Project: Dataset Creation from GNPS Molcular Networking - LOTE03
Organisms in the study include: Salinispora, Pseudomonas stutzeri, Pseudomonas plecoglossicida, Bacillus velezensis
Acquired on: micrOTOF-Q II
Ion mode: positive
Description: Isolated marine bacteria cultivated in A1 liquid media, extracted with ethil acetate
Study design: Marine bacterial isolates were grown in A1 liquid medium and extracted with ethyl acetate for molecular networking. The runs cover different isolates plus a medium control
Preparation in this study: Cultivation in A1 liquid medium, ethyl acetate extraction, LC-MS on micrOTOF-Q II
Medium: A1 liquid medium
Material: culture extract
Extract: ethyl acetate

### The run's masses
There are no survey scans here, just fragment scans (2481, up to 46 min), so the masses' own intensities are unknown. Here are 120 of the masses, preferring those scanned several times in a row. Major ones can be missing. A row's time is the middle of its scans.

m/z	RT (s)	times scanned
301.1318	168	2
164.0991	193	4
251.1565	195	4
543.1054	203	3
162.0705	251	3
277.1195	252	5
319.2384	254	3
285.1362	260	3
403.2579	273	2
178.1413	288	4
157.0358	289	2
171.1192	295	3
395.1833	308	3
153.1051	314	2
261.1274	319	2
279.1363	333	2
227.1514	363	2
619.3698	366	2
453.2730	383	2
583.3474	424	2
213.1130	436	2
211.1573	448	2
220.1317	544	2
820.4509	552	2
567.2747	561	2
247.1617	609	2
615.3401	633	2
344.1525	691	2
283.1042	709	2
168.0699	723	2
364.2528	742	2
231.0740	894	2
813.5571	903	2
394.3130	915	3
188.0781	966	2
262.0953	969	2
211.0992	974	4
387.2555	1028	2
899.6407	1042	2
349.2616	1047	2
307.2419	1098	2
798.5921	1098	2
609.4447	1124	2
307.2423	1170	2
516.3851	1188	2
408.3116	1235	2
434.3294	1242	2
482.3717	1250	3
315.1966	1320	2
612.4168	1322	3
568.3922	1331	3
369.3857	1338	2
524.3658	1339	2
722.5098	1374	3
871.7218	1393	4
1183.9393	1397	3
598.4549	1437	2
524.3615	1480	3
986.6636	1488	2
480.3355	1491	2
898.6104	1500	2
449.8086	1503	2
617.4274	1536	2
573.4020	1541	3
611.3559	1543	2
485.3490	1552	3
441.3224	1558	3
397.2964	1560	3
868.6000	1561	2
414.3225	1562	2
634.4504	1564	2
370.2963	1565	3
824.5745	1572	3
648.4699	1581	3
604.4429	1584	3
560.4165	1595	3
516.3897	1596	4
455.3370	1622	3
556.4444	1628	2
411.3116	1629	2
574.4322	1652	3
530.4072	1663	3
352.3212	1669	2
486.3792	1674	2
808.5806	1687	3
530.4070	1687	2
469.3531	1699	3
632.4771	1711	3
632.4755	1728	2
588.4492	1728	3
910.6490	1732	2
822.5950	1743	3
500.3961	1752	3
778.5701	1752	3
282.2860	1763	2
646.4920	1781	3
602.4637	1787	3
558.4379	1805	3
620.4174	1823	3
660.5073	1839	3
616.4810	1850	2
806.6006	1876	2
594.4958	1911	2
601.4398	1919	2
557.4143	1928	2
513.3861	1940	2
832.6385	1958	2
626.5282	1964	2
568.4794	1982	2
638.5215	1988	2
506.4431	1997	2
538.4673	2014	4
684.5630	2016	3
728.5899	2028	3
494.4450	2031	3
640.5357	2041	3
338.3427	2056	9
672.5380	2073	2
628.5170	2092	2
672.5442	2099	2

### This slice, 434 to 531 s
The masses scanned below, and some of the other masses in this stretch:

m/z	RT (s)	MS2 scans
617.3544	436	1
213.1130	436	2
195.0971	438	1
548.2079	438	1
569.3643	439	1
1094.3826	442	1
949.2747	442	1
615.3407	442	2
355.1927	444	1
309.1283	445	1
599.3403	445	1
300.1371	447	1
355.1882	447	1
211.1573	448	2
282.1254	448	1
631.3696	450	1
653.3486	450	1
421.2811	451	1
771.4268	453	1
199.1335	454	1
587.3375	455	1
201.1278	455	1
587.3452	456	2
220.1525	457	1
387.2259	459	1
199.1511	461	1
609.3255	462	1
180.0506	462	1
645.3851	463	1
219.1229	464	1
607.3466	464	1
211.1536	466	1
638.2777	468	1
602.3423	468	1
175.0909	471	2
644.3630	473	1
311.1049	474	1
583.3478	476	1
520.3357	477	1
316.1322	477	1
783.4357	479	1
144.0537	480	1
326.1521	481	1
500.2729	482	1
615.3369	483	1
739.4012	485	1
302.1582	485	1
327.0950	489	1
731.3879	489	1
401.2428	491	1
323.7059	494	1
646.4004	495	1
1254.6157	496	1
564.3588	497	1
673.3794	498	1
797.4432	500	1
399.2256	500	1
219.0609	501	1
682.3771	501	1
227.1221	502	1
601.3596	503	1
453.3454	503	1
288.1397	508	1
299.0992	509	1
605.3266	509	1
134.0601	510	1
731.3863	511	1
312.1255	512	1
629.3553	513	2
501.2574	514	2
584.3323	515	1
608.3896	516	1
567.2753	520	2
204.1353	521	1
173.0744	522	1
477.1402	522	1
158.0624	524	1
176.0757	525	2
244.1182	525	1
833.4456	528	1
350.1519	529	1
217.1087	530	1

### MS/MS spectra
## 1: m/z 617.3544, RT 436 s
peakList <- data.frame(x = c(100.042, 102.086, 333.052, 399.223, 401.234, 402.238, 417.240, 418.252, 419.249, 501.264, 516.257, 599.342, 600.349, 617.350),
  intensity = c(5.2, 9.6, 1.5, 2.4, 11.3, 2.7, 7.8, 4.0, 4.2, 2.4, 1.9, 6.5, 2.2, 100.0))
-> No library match. No confident formula. Mass differences fit H2O to 599.342.

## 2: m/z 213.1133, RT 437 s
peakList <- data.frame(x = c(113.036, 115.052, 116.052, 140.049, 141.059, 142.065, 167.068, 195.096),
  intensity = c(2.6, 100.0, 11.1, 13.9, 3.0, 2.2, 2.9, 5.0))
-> Best ion formula, uncertain: C11H17O4+. This spectrum alone may not be enough to confirm it. Some main peaks are unassigned, so the spectrum may be mixed.

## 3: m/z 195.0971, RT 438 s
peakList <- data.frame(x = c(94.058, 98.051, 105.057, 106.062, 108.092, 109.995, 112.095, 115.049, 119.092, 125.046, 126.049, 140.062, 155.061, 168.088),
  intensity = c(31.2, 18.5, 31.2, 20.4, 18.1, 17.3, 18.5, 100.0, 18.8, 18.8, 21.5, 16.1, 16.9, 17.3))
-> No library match. No confident formula.

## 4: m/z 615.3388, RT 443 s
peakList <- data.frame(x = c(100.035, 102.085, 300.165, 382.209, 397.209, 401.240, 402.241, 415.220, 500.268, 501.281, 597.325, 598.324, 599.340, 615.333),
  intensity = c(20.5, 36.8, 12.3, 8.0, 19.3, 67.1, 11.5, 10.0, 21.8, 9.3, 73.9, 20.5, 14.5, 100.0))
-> Ion C37H42F3N4O+; neutral C37H41F3N4O, RDBE 18; structure open.
Fragment ions:
  615.333 C37H42F3N4O+ (precursor)
  597.325 C37H40F3N4+ loss of H2O
  300.165 C15H21F3N3+
  100.035 C2H5F3N+

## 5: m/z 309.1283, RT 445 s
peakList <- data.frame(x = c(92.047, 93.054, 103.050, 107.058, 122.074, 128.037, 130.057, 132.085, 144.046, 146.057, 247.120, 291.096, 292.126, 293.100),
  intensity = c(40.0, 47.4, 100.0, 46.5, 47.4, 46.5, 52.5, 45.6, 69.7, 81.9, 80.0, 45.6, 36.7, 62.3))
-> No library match. No confident formula. Small ions: 93.054 C3H9O3+.

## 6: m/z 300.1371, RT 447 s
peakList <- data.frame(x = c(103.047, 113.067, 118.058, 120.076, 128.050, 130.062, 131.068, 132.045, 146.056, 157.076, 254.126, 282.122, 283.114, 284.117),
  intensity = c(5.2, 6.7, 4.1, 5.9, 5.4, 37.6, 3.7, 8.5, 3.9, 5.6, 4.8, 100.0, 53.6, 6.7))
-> C16H18N3O3+; most likely C16H17N3O3 as [M+H]+. No structure assigned. Estimated probability 0.97.
Ranked candidates for C16H17N3O3 [M+H]+:
  O=C1C2CC3(O)c4ccccc4NC3N2C(=O)C2CCCN12: 48%
  something else: 52%
Fragment ions:
  282.122 C16H16N3O2+ loss of H2O
  254.126 C15H16N3O+ loss of CH2O2
  157.076 C10H9N2+
  132.045 C8H6NO+
  130.062 C4H8N3O2+
  128.050 C9H6N+
  120.076 C3H10N3O2+

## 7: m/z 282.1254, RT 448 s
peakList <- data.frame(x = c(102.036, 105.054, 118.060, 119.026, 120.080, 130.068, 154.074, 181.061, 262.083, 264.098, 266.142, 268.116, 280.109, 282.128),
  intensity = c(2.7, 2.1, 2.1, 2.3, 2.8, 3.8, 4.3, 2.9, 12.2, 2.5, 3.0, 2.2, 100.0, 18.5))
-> Best ion formula, uncertain: C16H16N3O2+. Another ion of the same compound would help confirm this.

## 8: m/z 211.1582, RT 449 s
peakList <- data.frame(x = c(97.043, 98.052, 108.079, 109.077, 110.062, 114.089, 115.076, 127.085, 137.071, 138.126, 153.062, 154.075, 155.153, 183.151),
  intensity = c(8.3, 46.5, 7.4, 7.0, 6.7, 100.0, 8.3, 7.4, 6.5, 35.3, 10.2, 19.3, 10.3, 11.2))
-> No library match. No confident formula. Small ions: 109.077 C6H9N2+.

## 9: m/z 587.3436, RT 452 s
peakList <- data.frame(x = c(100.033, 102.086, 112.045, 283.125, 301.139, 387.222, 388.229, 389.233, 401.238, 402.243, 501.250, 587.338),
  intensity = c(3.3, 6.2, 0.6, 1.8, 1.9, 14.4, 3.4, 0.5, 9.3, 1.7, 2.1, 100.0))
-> [M+H]+ of C26H46N6O9; best candidate, uncertain: desmethylenylnocardamine, O=C1CCC(=O)N(O)CCCCCNC(=O)CCC(=O)N(O)CCCCNC(=O)CCC(=O)N(O)CCCCCN1. Estimated probability 0.60. Class: Macrolactams.
Ranked candidates:
  desmethylenylnocardamine, O=C1CCC(=O)N(O)CCCCCNC(=O)CCC(=O)N(O)CCCCNC(=O)CCC(=O)N(O)CCCCCN1 as [M+H]+: 60%
  NCCCCN(O)C(=O)CCC(=O)NCCCCCN(O)C(=O)CCC(=O)NCCCCCN(O)C(=O)CCC(=O)O as [M+H-H2O]+: 4%
  something else: 36%
Fragment ions:
  587.338 C26H47N6O9+ (precursor)
  501.250 C22H37N4O9+ loss of C4H10N2

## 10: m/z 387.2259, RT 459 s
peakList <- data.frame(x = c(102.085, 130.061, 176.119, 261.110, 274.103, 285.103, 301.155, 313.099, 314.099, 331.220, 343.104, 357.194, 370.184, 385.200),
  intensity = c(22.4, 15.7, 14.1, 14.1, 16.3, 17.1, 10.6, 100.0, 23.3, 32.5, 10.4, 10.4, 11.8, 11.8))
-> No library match. No confident formula.

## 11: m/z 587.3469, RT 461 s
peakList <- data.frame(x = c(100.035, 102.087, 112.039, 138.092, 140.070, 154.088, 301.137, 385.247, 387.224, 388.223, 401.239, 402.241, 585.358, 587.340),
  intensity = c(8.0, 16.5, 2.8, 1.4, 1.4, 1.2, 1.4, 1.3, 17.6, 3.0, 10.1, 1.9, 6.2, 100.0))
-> [M+H]+ of C26H46N6O9; best candidate, uncertain: desmethylenylnocardamine, O=C1CCC(=O)N(O)CCCCCNC(=O)CCC(=O)N(O)CCCCNC(=O)CCC(=O)N(O)CCCCCN1. Estimated probability 0.58. Class: Macrolactams.
Ranked candidates:
  desmethylenylnocardamine, O=C1CCC(=O)N(O)CCCCCNC(=O)CCC(=O)N(O)CCCCNC(=O)CCC(=O)N(O)CCCCCN1 as [M+H]+: 58%
  NCCCCN(O)C(=O)CCC(=O)NCCCCCN(O)C(=O)CCC(=O)NCCCCCN(O)C(=O)CCC(=O)O as [M+H-H2O]+: 4%
  something else: 38%
Fragment ions:
  587.340 C26H47N6O9+ (precursor)
  388.223 C16H30N5O6+
  154.088 C8H12NO2+
  140.070 C7H10NO2+
  138.092 C8H12NO+
  112.039 C5H6NO2+

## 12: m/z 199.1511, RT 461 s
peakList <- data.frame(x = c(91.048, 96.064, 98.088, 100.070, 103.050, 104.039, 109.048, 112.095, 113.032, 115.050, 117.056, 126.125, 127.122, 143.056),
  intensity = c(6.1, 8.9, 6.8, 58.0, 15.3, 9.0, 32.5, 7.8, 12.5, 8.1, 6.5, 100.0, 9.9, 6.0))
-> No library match. No confident formula.

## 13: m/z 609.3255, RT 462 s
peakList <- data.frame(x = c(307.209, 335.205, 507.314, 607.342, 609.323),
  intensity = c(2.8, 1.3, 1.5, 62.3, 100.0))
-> The ion is C26H46N6NaO9+. Another ion of the same compound would help confirm this.

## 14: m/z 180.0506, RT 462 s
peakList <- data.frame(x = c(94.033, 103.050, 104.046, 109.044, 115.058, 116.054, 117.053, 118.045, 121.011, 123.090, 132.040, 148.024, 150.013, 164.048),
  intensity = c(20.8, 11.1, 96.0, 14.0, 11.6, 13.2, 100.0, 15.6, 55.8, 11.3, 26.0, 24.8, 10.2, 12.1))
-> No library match. No confident formula. Mass differences fit CH4O to 148.024. Small ions: 117.053 C5H9O3+.

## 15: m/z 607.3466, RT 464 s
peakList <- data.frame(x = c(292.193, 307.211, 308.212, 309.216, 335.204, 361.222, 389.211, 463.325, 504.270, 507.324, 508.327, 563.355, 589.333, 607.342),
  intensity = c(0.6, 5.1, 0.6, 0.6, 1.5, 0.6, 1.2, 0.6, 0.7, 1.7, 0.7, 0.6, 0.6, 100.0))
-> C27H48N6NaO8+; most likely C27H48N6O8 as [M+Na]+. No structure assigned. Estimated probability 0.96. Class: Macrolactams.
Fragment ions:
  607.342 C27H48N6NaO8+ (precursor)
  589.333 C27H46N6NaO7+ loss of H2O
  563.355 C26H48N6NaO6+ loss of CO2
  292.193 C17H26NO3+

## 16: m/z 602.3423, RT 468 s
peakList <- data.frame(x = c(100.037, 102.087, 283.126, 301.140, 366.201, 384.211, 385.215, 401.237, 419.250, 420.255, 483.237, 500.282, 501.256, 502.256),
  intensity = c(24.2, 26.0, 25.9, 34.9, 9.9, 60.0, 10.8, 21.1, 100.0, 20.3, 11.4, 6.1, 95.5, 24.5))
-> Best ion formula, uncertain: C27H48N5O10+. Estimated probability 0.58.
Fragment ions:
  501.256 C22H37N4O9+
  483.237 C23H35N2O9+
  301.140 C13H21N2O6+

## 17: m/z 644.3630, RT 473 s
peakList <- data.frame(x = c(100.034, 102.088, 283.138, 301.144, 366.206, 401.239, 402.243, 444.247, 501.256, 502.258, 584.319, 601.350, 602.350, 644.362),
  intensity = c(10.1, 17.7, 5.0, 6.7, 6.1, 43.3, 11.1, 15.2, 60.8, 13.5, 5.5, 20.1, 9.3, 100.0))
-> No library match. Tentative formulas, best first: C36H54NO7S+, score 0.13.

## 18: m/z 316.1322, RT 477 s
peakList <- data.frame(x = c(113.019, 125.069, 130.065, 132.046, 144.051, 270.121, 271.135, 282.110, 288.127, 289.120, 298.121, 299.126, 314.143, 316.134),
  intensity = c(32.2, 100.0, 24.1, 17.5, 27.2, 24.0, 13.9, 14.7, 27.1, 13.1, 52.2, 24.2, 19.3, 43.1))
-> The ion is C16H18N3O4+. This scan alone may not settle the call.

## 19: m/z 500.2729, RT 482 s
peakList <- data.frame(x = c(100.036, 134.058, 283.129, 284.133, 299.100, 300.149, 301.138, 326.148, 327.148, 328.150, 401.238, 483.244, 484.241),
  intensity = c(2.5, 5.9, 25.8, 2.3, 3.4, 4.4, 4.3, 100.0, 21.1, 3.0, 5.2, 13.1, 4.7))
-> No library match. Tentative formulas, best first: C25H39N3NaO6+, score 0.12. Mass differences fit NH3 to 483.244.

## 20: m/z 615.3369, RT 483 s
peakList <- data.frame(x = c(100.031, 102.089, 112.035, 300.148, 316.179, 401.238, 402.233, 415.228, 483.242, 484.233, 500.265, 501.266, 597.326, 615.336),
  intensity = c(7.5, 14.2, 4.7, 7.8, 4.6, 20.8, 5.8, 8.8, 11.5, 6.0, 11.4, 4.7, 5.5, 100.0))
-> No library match. Tentative formulas, best first: C39H43N4O3+, score 0.37; C32H47N4O8+, score 0.14. Mass differences fit H2O to 597.326.

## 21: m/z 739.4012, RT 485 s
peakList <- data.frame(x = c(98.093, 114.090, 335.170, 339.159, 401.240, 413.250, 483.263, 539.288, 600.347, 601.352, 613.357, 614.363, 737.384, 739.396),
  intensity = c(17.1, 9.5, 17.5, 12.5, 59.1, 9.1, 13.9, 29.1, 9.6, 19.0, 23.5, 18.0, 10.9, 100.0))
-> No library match. No confident formula.

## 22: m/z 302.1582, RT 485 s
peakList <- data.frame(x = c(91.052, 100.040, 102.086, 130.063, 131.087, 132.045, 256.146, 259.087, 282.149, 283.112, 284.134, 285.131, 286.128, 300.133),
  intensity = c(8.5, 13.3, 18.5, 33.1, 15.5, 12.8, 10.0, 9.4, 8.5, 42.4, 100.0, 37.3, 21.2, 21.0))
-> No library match. No confident formula. Mass differences fit NH3 to 285.131.

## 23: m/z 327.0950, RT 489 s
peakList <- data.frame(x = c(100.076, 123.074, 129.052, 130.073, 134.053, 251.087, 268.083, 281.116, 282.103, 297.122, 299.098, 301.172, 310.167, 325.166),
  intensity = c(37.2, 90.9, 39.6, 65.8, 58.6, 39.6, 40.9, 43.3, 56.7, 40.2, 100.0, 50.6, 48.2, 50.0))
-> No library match. No confident formula. Mass differences fit CO to 299.098.

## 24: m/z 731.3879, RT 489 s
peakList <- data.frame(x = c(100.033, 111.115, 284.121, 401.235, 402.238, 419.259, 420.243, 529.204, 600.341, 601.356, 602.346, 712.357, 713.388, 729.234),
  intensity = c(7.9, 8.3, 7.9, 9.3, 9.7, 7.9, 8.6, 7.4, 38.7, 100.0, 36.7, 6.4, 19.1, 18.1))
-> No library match. No confident formula. Mass differences fit C5H7NO3 to 602.346.

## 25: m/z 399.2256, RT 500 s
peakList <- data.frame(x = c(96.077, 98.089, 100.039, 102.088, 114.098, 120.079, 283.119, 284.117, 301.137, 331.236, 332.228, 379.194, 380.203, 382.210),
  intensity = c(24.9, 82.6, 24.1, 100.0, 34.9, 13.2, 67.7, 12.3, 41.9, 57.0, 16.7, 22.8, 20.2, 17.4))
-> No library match. No confident formula.

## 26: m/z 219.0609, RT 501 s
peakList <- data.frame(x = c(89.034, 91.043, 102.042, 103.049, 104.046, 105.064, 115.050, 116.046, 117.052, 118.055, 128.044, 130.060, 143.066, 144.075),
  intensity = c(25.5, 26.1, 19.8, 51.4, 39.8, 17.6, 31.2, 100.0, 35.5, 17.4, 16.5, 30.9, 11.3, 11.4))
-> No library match. No confident formula. Small ions: 144.075 C5H10N3O2+, 105.064 C3H9N2O2+, 103.049 C3H7N2O2+.

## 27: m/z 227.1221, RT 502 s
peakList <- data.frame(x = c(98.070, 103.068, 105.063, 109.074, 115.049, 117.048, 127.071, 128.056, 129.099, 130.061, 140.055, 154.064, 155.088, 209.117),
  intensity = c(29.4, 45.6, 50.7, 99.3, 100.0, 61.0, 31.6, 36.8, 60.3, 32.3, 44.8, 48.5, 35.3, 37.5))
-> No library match. No confident formula.

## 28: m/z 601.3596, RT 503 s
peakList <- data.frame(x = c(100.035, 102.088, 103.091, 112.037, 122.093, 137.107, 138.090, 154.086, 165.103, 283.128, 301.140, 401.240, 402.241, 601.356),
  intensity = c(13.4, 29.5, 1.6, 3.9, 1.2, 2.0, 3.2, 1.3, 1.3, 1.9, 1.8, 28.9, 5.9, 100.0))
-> C27H49N6O9+; most likely C27H48N6O9 as [M+H]+. No structure assigned.

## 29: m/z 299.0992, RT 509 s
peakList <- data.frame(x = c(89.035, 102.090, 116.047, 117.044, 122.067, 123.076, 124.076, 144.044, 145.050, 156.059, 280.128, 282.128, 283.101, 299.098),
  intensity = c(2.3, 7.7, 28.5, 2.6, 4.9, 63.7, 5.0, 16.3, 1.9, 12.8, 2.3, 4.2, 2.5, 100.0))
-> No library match. Tentative formulas, best first: C11H15N4O6+, score 0.20.

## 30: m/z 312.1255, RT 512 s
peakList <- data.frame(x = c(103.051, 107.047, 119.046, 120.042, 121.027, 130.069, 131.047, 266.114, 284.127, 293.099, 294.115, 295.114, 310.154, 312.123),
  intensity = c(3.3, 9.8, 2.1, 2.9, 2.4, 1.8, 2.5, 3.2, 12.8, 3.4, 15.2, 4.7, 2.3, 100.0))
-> Best ion formula, uncertain: C18H18NO4+.

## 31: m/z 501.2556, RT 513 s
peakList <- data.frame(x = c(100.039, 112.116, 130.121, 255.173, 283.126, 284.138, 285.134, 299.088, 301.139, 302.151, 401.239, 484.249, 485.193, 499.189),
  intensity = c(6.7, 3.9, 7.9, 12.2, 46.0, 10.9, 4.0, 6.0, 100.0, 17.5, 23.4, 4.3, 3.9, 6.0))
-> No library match. Tentative formulas, best first: C22H37N4O9+, score 0.09.

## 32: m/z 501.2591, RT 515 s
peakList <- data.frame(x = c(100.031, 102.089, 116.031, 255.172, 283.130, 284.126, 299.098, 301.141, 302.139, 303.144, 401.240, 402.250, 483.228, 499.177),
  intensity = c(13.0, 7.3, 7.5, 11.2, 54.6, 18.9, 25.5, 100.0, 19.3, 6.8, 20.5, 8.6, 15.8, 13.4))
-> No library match. Tentative formulas, best first: C27H37N2O7+, score 0.14; C23H41N4O4S2+, score 0.09.

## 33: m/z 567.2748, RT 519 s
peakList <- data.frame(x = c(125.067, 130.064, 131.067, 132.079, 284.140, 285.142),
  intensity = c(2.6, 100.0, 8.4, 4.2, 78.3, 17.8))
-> The ion is C32H35N6O4+. Estimated probability 1.00. Class: Carboxylic acids and derivatives.
Fragment ions:
  284.140 C16H18N3O2+
  130.064 C9H8N+

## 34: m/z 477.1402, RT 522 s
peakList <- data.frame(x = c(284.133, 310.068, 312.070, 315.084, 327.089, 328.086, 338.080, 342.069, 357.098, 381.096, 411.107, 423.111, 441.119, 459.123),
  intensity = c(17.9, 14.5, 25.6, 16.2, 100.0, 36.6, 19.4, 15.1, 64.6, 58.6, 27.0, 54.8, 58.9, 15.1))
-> C23H25O11+; most likely C23H24O11 as [M+H]+. No structure assigned. Estimated probability 0.92. Class: Flavonoids.
Fragment ions:
  441.119 C23H21O9+ loss of 2 H2O
  423.111 C23H19O8+ loss of 3 H2O
  411.107 C22H19O8+
  381.096 C21H17O7+
  357.098 C19H17O7+
  315.084 C17H15O6+

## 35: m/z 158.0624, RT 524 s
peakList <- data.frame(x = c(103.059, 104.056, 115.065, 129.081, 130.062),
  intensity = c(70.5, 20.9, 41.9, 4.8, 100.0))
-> Best ion formula, uncertain: C10H8NO+. Another ion of the same compound would help confirm this. Some main peaks are unassigned, so the spectrum may be mixed.

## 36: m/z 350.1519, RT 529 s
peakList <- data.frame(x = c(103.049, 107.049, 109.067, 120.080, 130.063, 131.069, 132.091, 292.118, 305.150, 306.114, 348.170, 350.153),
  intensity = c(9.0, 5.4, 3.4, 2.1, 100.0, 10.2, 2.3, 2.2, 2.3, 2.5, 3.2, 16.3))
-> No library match. Tentative formulas, best first: C20H20N3O3+, score 0.47. Small ions: 103.049 C3H7N2O2+.

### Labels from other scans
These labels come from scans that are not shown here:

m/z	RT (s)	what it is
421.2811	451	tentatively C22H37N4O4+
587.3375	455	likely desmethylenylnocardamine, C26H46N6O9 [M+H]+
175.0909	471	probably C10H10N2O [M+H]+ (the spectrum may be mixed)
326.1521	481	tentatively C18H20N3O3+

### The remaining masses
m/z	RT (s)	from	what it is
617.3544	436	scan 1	unlabelled
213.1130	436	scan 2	tentatively C11H17O4+ (the spectrum may be mixed)
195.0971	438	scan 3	unlabelled
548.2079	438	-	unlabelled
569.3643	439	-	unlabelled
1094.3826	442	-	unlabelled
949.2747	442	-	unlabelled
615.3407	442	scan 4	C37H42F3N4O+
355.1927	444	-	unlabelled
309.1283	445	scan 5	unlabelled
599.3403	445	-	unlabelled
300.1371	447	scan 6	probably C16H17N3O3 [M+H]+
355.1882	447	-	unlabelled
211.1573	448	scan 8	unlabelled
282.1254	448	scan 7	tentatively C16H16N3O2+
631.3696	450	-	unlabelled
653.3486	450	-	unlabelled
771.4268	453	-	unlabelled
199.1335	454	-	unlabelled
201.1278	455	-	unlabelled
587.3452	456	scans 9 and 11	tentatively desmethylenylnocardamine, C26H46N6O9 [M+H]+
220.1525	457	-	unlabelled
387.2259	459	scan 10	unlabelled
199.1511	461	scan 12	unlabelled
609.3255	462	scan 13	probably C26H46N6NaO9+
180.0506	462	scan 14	unlabelled
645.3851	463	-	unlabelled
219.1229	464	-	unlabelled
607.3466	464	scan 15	probably C27H48N6O8 [M+Na]+
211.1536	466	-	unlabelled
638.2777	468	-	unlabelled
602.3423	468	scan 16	tentatively C27H48N5O10+
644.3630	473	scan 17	unlabelled
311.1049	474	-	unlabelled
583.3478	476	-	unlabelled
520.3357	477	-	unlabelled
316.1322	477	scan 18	probably C16H18N3O4+
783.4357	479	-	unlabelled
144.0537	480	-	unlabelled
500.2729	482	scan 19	unlabelled
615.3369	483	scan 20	unlabelled
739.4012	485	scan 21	unlabelled
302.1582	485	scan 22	unlabelled
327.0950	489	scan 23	unlabelled
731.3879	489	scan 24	unlabelled
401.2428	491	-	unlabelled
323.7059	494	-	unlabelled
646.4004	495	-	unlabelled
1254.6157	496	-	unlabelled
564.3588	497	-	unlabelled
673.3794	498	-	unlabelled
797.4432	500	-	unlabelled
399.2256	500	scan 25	unlabelled
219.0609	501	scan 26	unlabelled
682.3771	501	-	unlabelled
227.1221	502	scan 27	unlabelled
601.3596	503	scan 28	probably C27H48N6O9 [M+H]+
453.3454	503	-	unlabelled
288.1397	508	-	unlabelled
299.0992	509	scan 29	unlabelled
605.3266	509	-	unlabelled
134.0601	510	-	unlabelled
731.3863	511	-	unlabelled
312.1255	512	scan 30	tentatively C18H18NO4+
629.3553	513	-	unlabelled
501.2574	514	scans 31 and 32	unlabelled
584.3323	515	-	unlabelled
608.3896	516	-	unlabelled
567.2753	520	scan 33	C32H35N6O4+
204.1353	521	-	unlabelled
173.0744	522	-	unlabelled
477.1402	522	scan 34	probably C23H24O11 [M+H]+
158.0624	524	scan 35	tentatively C10H8NO+ (the spectrum may be mixed)
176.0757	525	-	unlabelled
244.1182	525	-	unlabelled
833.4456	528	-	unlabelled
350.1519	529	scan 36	unlabelled
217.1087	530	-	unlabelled